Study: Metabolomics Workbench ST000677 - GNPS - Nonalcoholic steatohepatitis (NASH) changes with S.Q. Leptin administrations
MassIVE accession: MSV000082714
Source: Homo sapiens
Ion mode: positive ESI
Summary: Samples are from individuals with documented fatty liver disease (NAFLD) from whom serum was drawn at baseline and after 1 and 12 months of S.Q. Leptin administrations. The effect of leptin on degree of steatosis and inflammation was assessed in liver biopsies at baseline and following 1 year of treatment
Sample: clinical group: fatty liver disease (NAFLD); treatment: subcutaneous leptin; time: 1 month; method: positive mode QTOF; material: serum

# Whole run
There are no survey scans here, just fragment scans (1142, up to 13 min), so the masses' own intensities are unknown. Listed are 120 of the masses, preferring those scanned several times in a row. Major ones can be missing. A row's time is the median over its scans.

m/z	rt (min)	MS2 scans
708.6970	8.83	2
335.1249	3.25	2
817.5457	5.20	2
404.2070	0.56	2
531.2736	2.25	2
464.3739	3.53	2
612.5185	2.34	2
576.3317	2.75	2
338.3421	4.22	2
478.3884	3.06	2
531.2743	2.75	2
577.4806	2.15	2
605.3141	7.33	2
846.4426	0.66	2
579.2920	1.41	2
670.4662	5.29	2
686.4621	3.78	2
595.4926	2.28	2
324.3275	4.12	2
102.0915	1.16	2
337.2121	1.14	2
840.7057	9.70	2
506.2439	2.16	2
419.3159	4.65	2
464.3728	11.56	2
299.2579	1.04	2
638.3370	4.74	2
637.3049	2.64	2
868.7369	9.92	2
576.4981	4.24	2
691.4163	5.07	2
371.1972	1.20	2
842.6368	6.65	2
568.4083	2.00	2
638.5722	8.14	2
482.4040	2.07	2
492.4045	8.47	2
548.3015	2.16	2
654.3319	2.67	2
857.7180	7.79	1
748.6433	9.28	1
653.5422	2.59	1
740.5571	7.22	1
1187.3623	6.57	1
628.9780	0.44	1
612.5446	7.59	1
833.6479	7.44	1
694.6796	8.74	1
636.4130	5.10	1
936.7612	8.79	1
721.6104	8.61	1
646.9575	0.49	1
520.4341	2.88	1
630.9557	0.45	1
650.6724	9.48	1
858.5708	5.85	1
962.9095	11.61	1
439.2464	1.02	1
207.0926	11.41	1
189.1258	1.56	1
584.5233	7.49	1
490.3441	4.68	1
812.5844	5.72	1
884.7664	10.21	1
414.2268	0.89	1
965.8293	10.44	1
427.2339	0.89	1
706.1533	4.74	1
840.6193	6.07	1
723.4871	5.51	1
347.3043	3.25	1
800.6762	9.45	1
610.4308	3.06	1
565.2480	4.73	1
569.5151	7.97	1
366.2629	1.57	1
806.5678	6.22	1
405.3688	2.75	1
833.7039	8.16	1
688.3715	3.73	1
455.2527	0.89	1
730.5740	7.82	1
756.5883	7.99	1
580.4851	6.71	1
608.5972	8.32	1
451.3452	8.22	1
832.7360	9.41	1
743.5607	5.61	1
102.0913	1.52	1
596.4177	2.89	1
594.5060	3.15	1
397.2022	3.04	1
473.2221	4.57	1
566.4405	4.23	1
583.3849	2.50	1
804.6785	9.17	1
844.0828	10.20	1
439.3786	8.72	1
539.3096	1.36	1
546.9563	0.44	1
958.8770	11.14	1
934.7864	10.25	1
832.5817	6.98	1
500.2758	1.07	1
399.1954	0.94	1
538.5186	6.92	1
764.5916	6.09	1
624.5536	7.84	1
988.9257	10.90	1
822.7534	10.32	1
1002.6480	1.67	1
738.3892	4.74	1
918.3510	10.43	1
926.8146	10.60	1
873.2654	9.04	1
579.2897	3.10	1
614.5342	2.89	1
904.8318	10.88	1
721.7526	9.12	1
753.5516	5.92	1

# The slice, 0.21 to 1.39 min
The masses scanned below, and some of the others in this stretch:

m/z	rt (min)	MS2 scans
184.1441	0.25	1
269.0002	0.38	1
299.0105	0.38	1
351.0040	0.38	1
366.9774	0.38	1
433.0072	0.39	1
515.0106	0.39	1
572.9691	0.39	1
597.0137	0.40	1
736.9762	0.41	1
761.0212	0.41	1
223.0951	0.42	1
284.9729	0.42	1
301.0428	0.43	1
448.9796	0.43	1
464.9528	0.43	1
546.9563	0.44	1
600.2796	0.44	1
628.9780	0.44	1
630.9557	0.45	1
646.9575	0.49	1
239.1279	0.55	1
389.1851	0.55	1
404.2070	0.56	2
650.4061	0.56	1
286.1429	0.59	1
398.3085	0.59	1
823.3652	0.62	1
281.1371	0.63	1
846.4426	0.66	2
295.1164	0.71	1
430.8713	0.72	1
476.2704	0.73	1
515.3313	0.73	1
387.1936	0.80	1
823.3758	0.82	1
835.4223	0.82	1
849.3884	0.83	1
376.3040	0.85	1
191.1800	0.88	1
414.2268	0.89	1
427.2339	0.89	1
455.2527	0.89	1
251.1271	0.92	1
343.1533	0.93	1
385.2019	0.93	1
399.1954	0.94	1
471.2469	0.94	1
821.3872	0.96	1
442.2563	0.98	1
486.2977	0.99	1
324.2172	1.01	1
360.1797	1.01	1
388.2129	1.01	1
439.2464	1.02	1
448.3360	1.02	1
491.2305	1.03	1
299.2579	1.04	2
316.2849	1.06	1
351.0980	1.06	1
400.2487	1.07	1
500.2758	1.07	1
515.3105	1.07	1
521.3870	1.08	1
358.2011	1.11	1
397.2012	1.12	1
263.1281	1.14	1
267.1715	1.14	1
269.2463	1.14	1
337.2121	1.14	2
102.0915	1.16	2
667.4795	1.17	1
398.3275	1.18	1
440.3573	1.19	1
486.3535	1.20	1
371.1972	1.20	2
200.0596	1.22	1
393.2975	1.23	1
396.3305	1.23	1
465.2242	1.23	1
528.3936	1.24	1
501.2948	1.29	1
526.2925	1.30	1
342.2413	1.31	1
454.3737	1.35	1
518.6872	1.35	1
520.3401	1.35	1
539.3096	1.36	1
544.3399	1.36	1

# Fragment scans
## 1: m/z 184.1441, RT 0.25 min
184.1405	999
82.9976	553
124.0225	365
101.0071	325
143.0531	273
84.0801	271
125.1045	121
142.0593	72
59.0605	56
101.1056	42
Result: By mass alone: 84.0801 C5H10N+, 59.0605 C2H7N2+.

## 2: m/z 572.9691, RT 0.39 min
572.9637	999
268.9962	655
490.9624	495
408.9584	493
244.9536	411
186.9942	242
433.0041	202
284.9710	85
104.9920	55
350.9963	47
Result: Likely salt cluster ion: C12H18O12ClNa8+. Confidence 0.82.

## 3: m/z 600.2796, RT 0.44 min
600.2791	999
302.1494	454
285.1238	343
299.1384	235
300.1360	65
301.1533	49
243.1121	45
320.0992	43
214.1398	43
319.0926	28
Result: Tentative composition C33H38N5O6+. Confidence 0.87.
Assigned peaks: m/z 243.1121 C14H15N2O2+ | m/z 285.1238 C16H17N2O3+ | m/z 299.1384 C17H19N2O3+ | m/z 302.1494 C16H20N3O3+ | m/z 319.0926 C15H15N2O6+ | m/z 320.0992 C13H14N5O5+ | m/z 600.2791 C33H38N5O6+ precursor

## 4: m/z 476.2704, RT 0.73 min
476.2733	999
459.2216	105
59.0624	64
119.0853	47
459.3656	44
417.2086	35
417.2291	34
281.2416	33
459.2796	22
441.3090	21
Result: By mass alone: 119.0853 C9H11+.

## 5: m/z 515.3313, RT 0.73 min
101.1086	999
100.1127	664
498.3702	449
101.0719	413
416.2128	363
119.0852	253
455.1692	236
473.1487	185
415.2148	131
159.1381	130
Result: By mass alone: 119.0852 C9H11+, 101.0719 C4H9N2O+, 100.1127 C6H14N+.

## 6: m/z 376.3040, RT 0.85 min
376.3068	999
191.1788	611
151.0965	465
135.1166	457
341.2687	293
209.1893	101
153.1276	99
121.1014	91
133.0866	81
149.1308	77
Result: Tentative composition C20H42NO5+. Confidence 0.75.
Assigned peaks: m/z 121.1014 C9H13+ | m/z 135.1166 C10H15+ | m/z 151.0965 C6H15O4+ | m/z 153.1276 C10H17O+ | m/z 191.1788 C14H23+ | m/z 341.2687 C20H37O4+ | m/z 376.3068 C20H42NO5+ precursor

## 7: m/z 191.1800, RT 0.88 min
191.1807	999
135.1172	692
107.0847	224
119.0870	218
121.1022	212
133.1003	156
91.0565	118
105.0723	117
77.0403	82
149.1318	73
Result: The ion is C14H23+. This scan alone may not settle the call. Confidence 0.95.
Assigned peaks: m/z 107.0847 C8H11+ | m/z 121.1022 C9H13+ | m/z 133.1003 C10H13+ | m/z 135.1172 C10H15+ | m/z 149.1318 C11H17+ | m/z 191.1807 C14H23+ precursor

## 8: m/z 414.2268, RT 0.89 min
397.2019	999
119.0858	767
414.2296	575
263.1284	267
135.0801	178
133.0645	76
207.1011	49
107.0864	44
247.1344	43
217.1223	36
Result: Likely formula C24H28O5 ([M+NH4]+, ion C24H32NO5+). Confidence 0.88.
Assigned peaks: m/z 107.0864 C8H11+ | m/z 119.0858 C9H11+ | m/z 133.0645 C9H9O+ | m/z 135.0801 C9H11O+ | m/z 207.1011 C12H15O3+ | m/z 247.1344 C15H19O3+ | m/z 263.1284 C15H19O4+ | m/z 397.2019 C24H29O5+ | m/z 414.2296 C24H32NO5+ precursor

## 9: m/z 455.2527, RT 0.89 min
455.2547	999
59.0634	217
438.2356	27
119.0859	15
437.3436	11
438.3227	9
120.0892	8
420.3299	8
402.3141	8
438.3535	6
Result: The ion is C26H35N2O5+. This ion alone may not settle the call.

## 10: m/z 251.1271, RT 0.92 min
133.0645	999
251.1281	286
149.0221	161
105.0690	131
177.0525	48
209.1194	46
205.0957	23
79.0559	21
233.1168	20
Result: Likely formula C14H18O4 ([M+H]+, ion C14H19O4+). Confidence 0.81. Likely class: Benzene and substituted derivatives.
Assigned peaks: m/z 105.0690 C8H9+ | m/z 133.0645 C9H9O+ | m/z 251.1281 C14H19O4+ precursor

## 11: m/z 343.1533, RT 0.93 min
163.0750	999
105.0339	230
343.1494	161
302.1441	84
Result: Tentatively Di(propylene glycol) dibenzoate, CC(COCC(C)OC(=O)c1ccccc1)OC(=O)c1ccccc1 (C20H22O5, [M+H]+). Confidence 0.69. Likely class: Benzene and substituted derivatives.
Assigned peaks: m/z 105.0339 C7H5O+ | m/z 163.0750 C10H11O2+
Candidates for C20H22O5 [M+H]+, with the chance of each: Di(propylene glycol) dibenzoate, CC(COCC(C)OC(=O)c1ccccc1)OC(=O)c1ccccc1, p=0.69 | 2-(2-benzoyloxypropoxy)propyl benzoate, CC(COC(=O)c1ccccc1)OCC(C)OC(=O)c1ccccc1, p=0.09 | 3-(3-benzoyloxypropoxy)propyl benzoate, O=C(OCCCOCCCOC(=O)c1ccccc1)c1ccccc1, p=0.08 | 2-(1-benzoyloxypropan-2-yloxy)propyl benzoate, CC(COC(=O)c1ccccc1)OC(C)COC(=O)c1ccccc1, p=0.08 | none of these, p=0.06

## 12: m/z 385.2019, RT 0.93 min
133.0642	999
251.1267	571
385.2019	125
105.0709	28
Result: Likely formula C23H28O5 ([M+H]+, ion C23H29O5+). Confidence 0.86.
Assigned peaks: m/z 133.0642 C9H9O+ | m/z 251.1267 C14H19O4+ | m/z 385.2019 C23H29O5+ precursor

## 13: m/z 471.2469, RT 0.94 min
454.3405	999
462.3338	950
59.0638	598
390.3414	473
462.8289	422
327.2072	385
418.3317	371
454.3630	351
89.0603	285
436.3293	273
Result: By mass alone: 89.0603 C4H9O2+.

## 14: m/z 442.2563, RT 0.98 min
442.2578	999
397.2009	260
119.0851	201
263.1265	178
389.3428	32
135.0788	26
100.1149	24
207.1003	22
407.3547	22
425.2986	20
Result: Neutral losses: C2H7N to 397.2009. By mass alone: 119.0851 C9H11+. Candidate ion formulas, none certain: C26H36NO5+ 0.15.

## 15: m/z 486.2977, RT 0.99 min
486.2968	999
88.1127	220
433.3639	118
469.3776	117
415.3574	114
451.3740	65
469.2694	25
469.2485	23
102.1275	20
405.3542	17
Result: By mass alone: 102.1275 C6H16N+, 88.1127 C5H14N+.

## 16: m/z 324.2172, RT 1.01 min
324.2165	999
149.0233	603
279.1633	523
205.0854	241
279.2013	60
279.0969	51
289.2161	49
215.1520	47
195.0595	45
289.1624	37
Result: The ion is C18H30NO4+. This scan alone may not settle the call.

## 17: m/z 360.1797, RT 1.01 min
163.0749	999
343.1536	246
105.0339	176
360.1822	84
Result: Appears at about the same time as scan 11, and together they fit one molecule, C20H22O5, as [M+H]+ there and [M+NH4]+ here. Tentatively Di(propylene glycol) dibenzoate, CC(COCC(C)OC(=O)c1ccccc1)OC(=O)c1ccccc1 or a related isomer (C20H22O5, [M+NH4]+). Confidence 0.58.
Assigned peaks: m/z 105.0339 C7H5O+ | m/z 163.0749 C10H11O2+ | m/z 343.1536 C20H23O5+ | m/z 360.1822 C20H26NO5+ precursor
Candidates for C20H22O5 [M+NH4]+, with the chance of each: Di(propylene glycol) dibenzoate, CC(COCC(C)OC(=O)c1ccccc1)OC(=O)c1ccccc1, p=0.40 | 3-(3-benzoyloxypropoxy)propyl benzoate, O=C(OCCCOCCCOC(=O)c1ccccc1)c1ccccc1, p=0.08 | 2-(2-benzoyloxypropoxy)propyl benzoate, CC(COC(=O)c1ccccc1)OCC(C)OC(=O)c1ccccc1, p=0.04 | 2-(1-benzoyloxypropan-2-yloxy)propyl benzoate, CC(COC(=O)c1ccccc1)OC(C)COC(=O)c1ccccc1, p=0.03 | none of these, p=0.45

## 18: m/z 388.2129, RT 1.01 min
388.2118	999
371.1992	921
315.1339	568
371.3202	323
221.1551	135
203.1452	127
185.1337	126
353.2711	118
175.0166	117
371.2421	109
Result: Neutral losses: C8H13NO5 to 185.1337.

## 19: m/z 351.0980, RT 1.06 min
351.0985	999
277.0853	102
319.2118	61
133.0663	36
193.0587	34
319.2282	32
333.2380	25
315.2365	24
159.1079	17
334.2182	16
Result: The ion is C19H20KO4+. This ion alone may not settle the call.

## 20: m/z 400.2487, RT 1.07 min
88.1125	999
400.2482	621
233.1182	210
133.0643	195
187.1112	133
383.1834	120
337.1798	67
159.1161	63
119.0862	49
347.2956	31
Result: Candidate ion formulas, none certain: C24H34NO4+ 0.67. Top candidate: [M+H]+ of C24H33NO4. Under C24H34NO4+: assigned ions: 337.1798 C22H25O3+, 233.1182 C14H17O3+, 187.1112 C13H15O+, 159.1161 C12H15+, 133.0643 C9H9O+, 119.0862 C9H11+, 88.1125 C5H14N+.

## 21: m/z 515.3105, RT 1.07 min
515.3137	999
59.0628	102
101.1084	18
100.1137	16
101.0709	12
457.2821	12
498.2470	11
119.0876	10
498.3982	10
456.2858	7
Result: By mass alone: 101.1084 C5H13N2+, 101.0709 C4H9N2O+.

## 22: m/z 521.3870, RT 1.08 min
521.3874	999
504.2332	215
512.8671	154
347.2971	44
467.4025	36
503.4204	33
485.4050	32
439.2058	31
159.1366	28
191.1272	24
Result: Unknown.

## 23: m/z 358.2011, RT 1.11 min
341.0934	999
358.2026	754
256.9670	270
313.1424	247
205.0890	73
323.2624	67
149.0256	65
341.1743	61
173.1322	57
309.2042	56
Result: Tentative composition C21H28NO4+. The call may need more than this one scan. Much of the strong signal is not assigned to this ion.

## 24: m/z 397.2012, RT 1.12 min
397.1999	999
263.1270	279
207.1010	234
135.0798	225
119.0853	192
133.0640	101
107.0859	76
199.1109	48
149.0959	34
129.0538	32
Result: Tentative composition C24H29O5+. Confidence 0.58.
Assigned peaks: m/z 107.0859 C8H11+ | m/z 119.0853 C9H11+ | m/z 129.0538 C6H9O3+ | m/z 133.0640 C9H9O+ | m/z 135.0798 C9H11O+ | m/z 149.0959 C10H13O+ | m/z 199.1109 C14H15O+ | m/z 207.1010 C12H15O3+ | m/z 263.1270 C15H19O4+ | m/z 397.1999 C24H29O5+ precursor
Candidates for C24H30O6 [M+H-H2O]+, with the chance of each: Dimethyldibenzylidene sorbitol, Cc1ccc(C2OC3COC(c4ccc(C)c(C)c4)OC3C(C(O)CO)O2)cc1C, p=0.10 | Cc1cc(C)cc(C2OC3COC(c4cc(C)cc(C)c4)OC3C(C(O)CO)O2)c1, p=0.03 | none of these, p=0.87

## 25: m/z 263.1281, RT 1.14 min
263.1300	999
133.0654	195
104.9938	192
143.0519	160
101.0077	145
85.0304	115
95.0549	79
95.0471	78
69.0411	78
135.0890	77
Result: No annotation.

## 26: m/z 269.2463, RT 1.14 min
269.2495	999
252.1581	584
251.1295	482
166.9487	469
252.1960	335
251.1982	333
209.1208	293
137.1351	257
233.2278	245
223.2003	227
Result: Tentative composition C17H33O2+.

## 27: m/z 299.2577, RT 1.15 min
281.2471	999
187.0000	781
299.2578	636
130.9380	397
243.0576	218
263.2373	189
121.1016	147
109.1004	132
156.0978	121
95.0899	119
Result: The ion is C18H35O3+. This scan alone may not settle the call.

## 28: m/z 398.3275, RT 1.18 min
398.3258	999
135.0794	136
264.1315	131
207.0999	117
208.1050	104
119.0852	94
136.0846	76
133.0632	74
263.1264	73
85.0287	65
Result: Tentative composition C23H44NO4+.

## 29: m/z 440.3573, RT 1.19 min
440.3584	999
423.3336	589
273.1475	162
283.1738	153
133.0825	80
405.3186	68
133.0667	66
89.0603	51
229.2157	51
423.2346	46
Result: Likely formula C22H46O7 ([M+NH4]+, ion C22H50NO7+). Confidence 0.88. Likely class: Organooxygen compounds. This scan alone may not settle the call.
Assigned peaks: m/z 89.0603 C4H9O2+ | m/z 229.2157 C14H29O2+ | m/z 283.1738 C12H27O7+ | m/z 405.3186 C22H45O6+ | m/z 423.3336 C22H47O7+ | m/z 440.3584 C22H50NO7+ precursor
Candidates for C22H46O7 [M+NH4]+, with the chance of each: CCCCCCCCCCOCCOCCOCCOCCOCCOCCO, p=0.43 | CCCCCC(CCC)COCCOCCOCCOCCOCCOCCO, p=0.04 | CCCCCCCC(C)COCCOCCOCCOCCOCCOCCO, p=0.03 | CC(C)CCCCCCCOCCOCCOCCOCCOCCOCCO, p=0.03 | none of these, p=0.47

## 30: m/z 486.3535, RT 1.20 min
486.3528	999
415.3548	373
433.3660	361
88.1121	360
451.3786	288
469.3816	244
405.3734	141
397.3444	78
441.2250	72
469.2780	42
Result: By mass alone: 88.1121 C5H14N+.

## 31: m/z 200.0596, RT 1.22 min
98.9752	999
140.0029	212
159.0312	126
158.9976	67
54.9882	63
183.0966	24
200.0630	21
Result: Likely calcium adduct ion: CaC7H14NO3+. Confidence 0.58.

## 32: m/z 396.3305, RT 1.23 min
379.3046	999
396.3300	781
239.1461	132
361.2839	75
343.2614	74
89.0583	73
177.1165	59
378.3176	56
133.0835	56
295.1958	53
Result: Neutral losses: NH3 to 379.3046. Candidate ion formulas, none certain: C24H46NOS+ 0.12.

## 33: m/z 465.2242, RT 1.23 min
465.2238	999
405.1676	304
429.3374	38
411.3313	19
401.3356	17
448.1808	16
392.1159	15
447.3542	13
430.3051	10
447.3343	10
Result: Likely formula C26H34O6 ([M+Na]+, ion C26H34NaO6+). This ion alone may not settle the call. Confidence 0.73.
Assigned peaks: m/z 405.1676 C23H26NaO5+ | m/z 465.2238 C26H34NaO6+ precursor

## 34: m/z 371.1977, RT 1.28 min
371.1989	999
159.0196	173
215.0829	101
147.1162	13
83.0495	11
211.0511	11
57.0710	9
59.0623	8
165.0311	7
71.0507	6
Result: Reads as metal adduct ion. Confidence 0.51.

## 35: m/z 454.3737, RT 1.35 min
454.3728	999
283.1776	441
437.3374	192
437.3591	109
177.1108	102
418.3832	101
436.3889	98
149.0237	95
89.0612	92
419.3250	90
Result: The ion is C23H52NO7+. This scan alone may not settle the call.

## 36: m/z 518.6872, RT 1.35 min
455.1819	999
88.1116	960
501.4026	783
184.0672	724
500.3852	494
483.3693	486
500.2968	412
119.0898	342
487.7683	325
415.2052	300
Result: By mass alone: 88.1116 C5H14N+.

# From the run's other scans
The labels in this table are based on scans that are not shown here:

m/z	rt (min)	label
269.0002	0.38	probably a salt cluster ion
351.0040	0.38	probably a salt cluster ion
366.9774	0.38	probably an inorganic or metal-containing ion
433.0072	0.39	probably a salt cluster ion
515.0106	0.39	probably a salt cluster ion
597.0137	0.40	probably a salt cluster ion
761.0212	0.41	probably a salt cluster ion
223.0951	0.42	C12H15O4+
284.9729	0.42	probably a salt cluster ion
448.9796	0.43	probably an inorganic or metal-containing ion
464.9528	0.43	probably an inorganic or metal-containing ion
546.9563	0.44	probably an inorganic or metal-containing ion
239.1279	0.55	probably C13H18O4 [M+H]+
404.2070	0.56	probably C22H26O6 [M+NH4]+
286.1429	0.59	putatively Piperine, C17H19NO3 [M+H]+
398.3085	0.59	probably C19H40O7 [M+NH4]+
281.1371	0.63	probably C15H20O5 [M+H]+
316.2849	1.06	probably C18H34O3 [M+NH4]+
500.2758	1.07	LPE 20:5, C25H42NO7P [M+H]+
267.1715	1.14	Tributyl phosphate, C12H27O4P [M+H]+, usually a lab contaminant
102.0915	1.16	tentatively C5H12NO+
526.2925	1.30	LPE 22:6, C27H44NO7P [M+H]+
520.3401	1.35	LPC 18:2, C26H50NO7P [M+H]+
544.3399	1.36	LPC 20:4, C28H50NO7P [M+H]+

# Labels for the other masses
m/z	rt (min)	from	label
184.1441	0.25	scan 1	unassigned
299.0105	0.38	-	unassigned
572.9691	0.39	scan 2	probably a salt cluster ion
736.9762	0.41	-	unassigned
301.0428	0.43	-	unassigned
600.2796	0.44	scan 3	tentatively C33H38N5O6+
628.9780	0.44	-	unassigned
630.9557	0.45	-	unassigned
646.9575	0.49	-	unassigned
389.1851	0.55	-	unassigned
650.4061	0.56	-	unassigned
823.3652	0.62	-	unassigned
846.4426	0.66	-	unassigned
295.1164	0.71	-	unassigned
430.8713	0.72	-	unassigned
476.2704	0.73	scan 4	unassigned
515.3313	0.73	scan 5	unassigned
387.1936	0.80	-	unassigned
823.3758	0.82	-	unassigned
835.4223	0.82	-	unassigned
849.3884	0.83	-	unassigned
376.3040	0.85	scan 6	tentatively C20H42NO5+
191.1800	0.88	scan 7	probably C14H23+
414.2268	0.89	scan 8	probably C24H28O5 [M+NH4]+
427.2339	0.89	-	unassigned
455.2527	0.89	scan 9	probably C26H35N2O5+
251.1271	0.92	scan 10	probably C14H18O4 [M+H]+
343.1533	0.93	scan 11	tentatively Di(propylene glycol) dibenzoate, C20H22O5 [M+H]+, usually a lab contaminant
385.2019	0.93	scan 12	probably C23H28O5 [M+H]+
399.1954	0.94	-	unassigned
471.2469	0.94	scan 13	unassigned
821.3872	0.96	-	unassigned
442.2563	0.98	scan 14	unassigned
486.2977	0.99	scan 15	unassigned
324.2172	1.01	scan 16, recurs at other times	probably C18H30NO4+ (perhaps background, or a peak's tail)
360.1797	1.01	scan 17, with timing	probably [M+NH4]+ of the molecule that gives 343.1533 (tentatively Di(propylene glycol) dibenzoate), usually a lab contaminant
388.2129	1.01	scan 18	unassigned
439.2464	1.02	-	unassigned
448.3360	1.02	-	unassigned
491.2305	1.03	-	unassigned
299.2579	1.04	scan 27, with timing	probably [M+H]+ of the molecule that gives 316.2849 (C18H34O3)
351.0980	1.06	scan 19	probably C19H20KO4+
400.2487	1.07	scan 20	unassigned
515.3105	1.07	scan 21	unassigned
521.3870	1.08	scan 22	unassigned
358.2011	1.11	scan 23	tentatively C21H28NO4+ (the spectrum may be mixed)
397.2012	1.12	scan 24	tentatively C24H29O5+
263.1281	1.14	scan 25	unassigned
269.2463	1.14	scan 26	tentatively C17H33O2+
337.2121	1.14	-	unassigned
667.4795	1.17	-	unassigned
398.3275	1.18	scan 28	tentatively C23H44NO4+
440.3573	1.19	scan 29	probably C22H46O7 [M+NH4]+
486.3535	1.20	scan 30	unassigned
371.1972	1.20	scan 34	probably a metal adduct ion
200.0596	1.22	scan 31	probably a calcium adduct ion
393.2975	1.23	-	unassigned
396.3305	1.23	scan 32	unassigned
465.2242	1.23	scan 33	probably C26H34O6 [M+Na]+
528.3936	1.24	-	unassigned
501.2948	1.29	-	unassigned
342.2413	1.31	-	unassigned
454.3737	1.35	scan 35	probably C23H52NO7+
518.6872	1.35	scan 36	unassigned
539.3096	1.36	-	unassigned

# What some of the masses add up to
- At 0.93 min, 2 masses probably come from one molecule, tentatively Di(propylene glycol) dibenzoate (C20H22O5), usually a lab contaminant: 343.1533 [M+H]+ and 360.1797 [M+NH4]+.
- At 1.06 min, 2 masses probably come from one molecule, C18H34O3: 316.2849 [M+NH4]+ and 299.2579 [M+H]+.